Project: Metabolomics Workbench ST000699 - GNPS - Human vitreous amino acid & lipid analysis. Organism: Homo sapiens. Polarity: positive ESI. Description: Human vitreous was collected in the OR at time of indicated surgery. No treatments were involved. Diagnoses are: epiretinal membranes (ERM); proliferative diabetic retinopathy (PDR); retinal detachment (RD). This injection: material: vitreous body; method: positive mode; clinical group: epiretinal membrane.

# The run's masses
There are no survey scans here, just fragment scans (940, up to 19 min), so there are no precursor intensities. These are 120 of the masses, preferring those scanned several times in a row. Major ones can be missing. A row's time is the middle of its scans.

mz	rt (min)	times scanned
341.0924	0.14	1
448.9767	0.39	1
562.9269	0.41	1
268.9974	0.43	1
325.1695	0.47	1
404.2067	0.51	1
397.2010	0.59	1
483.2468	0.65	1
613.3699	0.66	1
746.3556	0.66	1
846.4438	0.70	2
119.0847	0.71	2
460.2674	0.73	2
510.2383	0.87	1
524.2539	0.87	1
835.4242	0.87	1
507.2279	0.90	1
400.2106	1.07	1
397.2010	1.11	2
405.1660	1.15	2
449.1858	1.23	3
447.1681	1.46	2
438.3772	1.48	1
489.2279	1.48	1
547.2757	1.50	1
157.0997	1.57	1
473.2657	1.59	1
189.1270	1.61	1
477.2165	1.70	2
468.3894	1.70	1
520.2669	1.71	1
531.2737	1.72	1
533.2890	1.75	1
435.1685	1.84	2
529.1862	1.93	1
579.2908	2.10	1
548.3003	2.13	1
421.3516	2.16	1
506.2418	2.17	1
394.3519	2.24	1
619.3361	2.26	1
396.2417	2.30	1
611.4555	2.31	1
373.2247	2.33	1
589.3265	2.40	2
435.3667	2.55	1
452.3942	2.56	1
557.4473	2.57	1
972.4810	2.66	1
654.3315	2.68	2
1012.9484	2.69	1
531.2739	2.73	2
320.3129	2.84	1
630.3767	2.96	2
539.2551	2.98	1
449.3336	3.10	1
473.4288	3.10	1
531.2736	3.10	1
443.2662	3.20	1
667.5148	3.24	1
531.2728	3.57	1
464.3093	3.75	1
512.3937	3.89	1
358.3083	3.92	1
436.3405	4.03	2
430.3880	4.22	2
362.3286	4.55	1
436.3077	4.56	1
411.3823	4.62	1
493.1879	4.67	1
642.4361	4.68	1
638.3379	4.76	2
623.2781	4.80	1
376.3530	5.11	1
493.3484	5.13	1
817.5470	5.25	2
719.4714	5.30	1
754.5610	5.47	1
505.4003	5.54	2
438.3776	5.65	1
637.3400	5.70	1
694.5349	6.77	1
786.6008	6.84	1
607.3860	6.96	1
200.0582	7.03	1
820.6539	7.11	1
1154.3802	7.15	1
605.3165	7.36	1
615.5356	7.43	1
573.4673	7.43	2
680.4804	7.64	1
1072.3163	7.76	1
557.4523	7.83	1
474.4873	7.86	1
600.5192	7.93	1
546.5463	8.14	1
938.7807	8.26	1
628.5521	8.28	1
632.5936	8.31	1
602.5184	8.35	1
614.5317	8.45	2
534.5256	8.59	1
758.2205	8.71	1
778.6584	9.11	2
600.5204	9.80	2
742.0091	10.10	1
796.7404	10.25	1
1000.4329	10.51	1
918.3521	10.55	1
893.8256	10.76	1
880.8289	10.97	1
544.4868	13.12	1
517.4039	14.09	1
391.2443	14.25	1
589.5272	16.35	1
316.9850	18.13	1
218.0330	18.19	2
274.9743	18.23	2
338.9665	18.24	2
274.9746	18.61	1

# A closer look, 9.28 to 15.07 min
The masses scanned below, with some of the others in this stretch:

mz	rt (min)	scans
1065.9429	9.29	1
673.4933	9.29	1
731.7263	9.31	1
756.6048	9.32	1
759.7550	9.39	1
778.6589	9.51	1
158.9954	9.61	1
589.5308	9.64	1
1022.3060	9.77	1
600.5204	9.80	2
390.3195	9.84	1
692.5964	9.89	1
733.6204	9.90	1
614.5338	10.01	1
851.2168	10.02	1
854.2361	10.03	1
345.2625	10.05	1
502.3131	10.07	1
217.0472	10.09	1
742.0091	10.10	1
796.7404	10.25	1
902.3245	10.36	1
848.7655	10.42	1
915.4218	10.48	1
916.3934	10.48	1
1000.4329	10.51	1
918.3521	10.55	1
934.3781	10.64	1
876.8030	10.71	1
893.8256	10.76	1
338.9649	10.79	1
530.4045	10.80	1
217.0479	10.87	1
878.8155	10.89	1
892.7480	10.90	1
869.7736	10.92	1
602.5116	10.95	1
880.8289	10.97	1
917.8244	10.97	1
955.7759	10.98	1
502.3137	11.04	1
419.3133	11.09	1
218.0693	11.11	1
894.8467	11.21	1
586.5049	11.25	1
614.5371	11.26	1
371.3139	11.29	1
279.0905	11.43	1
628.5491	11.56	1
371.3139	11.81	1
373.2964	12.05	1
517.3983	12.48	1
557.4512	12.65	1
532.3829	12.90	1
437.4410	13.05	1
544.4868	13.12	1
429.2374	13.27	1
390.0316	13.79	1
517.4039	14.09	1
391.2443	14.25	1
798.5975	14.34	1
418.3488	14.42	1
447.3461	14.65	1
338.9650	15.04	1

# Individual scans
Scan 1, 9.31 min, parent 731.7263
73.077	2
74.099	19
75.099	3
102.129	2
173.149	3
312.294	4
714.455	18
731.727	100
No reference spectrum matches. Formula: undetermined. Small ions: 102.129 C6H16N+, 73.077 C3H9N2+.

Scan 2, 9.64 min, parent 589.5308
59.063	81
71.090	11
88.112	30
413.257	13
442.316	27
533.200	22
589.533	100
Ion formula C37H69N2O3+; adduct and structure open. Another ion of the same compound would help confirm this.

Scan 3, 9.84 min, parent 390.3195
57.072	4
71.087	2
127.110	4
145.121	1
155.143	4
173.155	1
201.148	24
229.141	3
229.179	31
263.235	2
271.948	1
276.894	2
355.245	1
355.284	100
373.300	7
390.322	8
Best ion formula, uncertain: C21H44NO5+.
Peak assignments: 155.143 = C10H19O+; 201.148 = C11H21O3+; 229.179 = C13H25O3+; 355.284 = C21H39O4+ loss of H2O + NH3; 390.322 = C21H44NO5+ precursor

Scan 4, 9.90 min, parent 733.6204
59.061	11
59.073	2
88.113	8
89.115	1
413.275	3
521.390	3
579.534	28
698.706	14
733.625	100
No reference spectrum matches. Formula: undetermined. Small ions: 88.113 C5H14N+, 59.061 C2H7N2+.

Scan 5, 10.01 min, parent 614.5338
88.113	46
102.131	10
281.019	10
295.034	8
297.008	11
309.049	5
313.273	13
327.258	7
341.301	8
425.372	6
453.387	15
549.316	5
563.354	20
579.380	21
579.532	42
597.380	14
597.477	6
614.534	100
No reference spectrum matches. Formula: undetermined. Small ions: 88.113 C5H14N+.

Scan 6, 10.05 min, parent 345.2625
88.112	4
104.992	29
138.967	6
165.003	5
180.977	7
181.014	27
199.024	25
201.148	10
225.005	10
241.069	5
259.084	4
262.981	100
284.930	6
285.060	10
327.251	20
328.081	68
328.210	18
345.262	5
Best ion formula, uncertain: C19H37O5+. Some main peaks are unassigned, so the spectrum may be mixed.

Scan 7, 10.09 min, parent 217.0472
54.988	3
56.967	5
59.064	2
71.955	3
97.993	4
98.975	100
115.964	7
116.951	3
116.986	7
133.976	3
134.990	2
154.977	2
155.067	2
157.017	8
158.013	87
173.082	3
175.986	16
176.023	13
Likely calcium adduct ion: CaC4H14N2O4Na+. (p = 0.58)

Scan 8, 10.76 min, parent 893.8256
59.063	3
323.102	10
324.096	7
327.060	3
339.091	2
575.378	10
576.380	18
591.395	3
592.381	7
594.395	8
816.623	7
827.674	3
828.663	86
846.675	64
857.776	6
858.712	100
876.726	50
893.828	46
Ion formula C55H109N2O6+; adduct and structure open. Another ion of the same compound would help confirm this. Some main peaks are unassigned, so the spectrum may be mixed.

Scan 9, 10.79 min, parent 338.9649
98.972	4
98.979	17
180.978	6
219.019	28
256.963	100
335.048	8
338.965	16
Likely inorganic or metal-containing ion. (p = 0.80)

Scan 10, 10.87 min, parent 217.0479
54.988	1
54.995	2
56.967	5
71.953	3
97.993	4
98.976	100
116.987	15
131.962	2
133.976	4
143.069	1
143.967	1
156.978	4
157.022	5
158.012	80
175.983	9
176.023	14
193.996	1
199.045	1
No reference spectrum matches. Tentative formulas, best first: C7H10ClN4O2+, score 0.37.

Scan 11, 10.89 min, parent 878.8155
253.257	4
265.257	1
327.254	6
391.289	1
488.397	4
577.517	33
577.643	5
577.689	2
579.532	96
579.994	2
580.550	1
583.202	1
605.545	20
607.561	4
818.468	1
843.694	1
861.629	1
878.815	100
triacylglycerol; TG 52:1; C55H104O6; [M+NH4]+.
Peak assignments: 327.254 = C19H35O4+; 577.517 = C37H69O4+; 579.532 = C37H71O4+; 607.561 = C39H75O4+; 878.815 = C55H108NO6+ precursor

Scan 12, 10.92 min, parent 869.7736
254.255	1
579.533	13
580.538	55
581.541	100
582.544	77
Best ion formula, uncertain: C53H103O8+. The selected precursor is its M+2 isotope peak.

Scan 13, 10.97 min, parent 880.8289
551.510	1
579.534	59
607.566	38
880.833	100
C55H110NO6+; most likely C55H106O6 as [M+NH4]+. No structure assigned. (p = 1.00). Class: Glycerolipids.
Peak assignments: 579.534 = C37H71O4+; 607.566 = C39H75O4+; 880.833 = C55H110NO6+ precursor

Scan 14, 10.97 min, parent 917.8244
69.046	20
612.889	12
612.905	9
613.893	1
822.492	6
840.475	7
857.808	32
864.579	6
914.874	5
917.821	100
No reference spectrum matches. Formula: undetermined. Neutral losses: C2H4O2 to 857.808. Small ions: 69.046 C3H5N2+.

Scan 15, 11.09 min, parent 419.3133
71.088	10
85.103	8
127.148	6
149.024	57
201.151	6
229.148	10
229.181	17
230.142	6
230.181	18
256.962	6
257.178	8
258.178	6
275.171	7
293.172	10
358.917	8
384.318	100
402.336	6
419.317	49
C26H43O4+; most likely C26H42O4 as [M+H]+. No structure assigned.

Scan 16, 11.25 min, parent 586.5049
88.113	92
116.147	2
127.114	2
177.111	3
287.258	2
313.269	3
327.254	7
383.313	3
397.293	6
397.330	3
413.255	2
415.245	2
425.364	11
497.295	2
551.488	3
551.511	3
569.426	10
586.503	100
Ion formula C34H68NO6+; adduct and structure open. (p = 0.93). Class: Glycerolipids. This scan alone may not settle the call.
Peak assignments: 327.254 = C19H35O4+; 425.364 = C26H49O4+; 586.503 = C34H68NO6+ precursor

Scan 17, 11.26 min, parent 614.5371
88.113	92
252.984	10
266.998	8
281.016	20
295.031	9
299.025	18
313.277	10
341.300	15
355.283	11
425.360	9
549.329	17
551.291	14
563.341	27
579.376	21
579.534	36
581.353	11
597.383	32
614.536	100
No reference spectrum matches. Formula: undetermined. Small ions: 88.113 C5H14N+.

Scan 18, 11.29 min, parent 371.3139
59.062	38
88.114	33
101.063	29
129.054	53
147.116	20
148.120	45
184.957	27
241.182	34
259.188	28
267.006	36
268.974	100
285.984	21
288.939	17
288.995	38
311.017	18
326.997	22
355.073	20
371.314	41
Best ion formula, uncertain: C22H43O4+. This spectrum alone may not be enough to confirm it.

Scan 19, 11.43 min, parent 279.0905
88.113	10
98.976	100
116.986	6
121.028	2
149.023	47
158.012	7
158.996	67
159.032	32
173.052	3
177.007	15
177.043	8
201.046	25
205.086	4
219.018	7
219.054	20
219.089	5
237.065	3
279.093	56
Likely metal adduct ion. (p = 0.56)

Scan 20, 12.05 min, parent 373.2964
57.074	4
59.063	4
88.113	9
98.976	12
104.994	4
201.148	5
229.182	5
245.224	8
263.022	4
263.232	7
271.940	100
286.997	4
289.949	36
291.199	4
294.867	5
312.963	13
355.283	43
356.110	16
Best ion formula, uncertain: C21H41O5+. Some main peaks are unassigned, so the spectrum may be mixed.

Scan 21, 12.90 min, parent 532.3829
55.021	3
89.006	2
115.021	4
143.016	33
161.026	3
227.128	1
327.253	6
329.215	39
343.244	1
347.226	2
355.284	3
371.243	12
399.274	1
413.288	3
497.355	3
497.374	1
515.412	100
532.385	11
Best ion formula, uncertain: C28H54NO8+. Some main peaks are unassigned, so the spectrum may be mixed.

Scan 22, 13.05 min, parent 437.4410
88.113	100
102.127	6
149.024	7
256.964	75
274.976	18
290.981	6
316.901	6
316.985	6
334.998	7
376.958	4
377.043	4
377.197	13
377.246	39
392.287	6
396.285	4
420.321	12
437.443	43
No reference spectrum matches. Formula: undetermined. Small ions: 102.127 C6H16N+, 88.113 C5H14N+.

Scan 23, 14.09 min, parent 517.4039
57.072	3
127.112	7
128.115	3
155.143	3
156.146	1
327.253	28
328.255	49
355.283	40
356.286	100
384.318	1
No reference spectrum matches. Tentative formulas, best first: C28H57N2O4S+, score 0.09.

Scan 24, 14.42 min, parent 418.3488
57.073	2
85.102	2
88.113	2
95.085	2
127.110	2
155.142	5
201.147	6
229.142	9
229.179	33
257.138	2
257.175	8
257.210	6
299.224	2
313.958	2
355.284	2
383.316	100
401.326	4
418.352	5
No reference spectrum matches. Tentative formulas, best first: C23H48NO5+, score 0.17.

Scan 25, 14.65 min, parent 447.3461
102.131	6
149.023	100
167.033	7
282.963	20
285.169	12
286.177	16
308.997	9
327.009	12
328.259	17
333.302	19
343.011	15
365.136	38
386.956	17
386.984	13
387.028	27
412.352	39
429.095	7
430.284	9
Best ion formula, uncertain: C28H47O4+.

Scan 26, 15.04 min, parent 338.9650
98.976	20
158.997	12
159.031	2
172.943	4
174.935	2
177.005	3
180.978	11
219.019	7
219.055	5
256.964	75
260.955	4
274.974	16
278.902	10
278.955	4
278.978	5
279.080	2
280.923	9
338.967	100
Likely inorganic or metal-containing ion. (p = 0.80)

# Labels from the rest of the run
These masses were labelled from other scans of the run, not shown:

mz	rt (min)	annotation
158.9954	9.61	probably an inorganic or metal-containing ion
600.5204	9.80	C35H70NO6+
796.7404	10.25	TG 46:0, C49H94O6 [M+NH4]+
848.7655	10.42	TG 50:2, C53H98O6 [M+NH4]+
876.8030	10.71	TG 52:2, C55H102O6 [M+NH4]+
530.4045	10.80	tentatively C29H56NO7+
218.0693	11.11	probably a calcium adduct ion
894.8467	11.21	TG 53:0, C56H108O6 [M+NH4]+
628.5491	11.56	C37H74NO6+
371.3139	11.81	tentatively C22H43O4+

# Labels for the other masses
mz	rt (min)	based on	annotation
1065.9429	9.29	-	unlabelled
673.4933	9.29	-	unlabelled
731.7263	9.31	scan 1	unlabelled
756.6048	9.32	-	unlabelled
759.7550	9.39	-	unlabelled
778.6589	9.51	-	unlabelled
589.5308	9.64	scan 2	probably C37H69N2O3+
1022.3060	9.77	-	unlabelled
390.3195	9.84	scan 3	tentatively C21H44NO5+
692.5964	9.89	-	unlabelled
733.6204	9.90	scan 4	unlabelled
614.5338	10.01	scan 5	unlabelled
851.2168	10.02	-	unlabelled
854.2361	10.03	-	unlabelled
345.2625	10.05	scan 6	tentatively C19H37O5+ (the spectrum may be mixed)
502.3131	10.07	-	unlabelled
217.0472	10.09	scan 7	probably a calcium adduct ion
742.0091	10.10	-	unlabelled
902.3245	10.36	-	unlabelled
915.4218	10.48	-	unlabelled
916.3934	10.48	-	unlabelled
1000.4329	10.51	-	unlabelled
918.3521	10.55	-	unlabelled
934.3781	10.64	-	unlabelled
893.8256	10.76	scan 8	probably C55H109N2O6+ (the spectrum may be mixed)
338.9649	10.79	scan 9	probably an inorganic or metal-containing ion
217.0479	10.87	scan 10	unlabelled
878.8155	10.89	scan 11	TG 52:1, C55H104O6 [M+NH4]+
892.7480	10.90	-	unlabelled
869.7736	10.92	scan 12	perhaps an isotope peak of C53H103O8+
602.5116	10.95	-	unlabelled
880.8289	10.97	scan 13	probably C55H106O6 [M+NH4]+
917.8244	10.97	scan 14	unlabelled
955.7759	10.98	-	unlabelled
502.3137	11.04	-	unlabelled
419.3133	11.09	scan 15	probably C26H42O4 [M+H]+
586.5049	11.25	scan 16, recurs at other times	probably C34H68NO6+ (perhaps background, or a peak's tail)
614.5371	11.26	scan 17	unlabelled
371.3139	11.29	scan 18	tentatively C22H43O4+
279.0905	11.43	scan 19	probably a metal adduct ion
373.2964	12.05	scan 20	tentatively C21H41O5+ (the spectrum may be mixed)
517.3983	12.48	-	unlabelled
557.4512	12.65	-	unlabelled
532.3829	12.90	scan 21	tentatively C28H54NO8+ (the spectrum may be mixed)
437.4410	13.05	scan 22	unlabelled
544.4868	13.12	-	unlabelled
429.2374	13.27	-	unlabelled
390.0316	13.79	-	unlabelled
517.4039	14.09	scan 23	unlabelled
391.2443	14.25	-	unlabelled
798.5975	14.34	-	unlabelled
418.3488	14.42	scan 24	unlabelled
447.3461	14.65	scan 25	tentatively C28H47O4+
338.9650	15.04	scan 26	probably an inorganic or metal-containing ion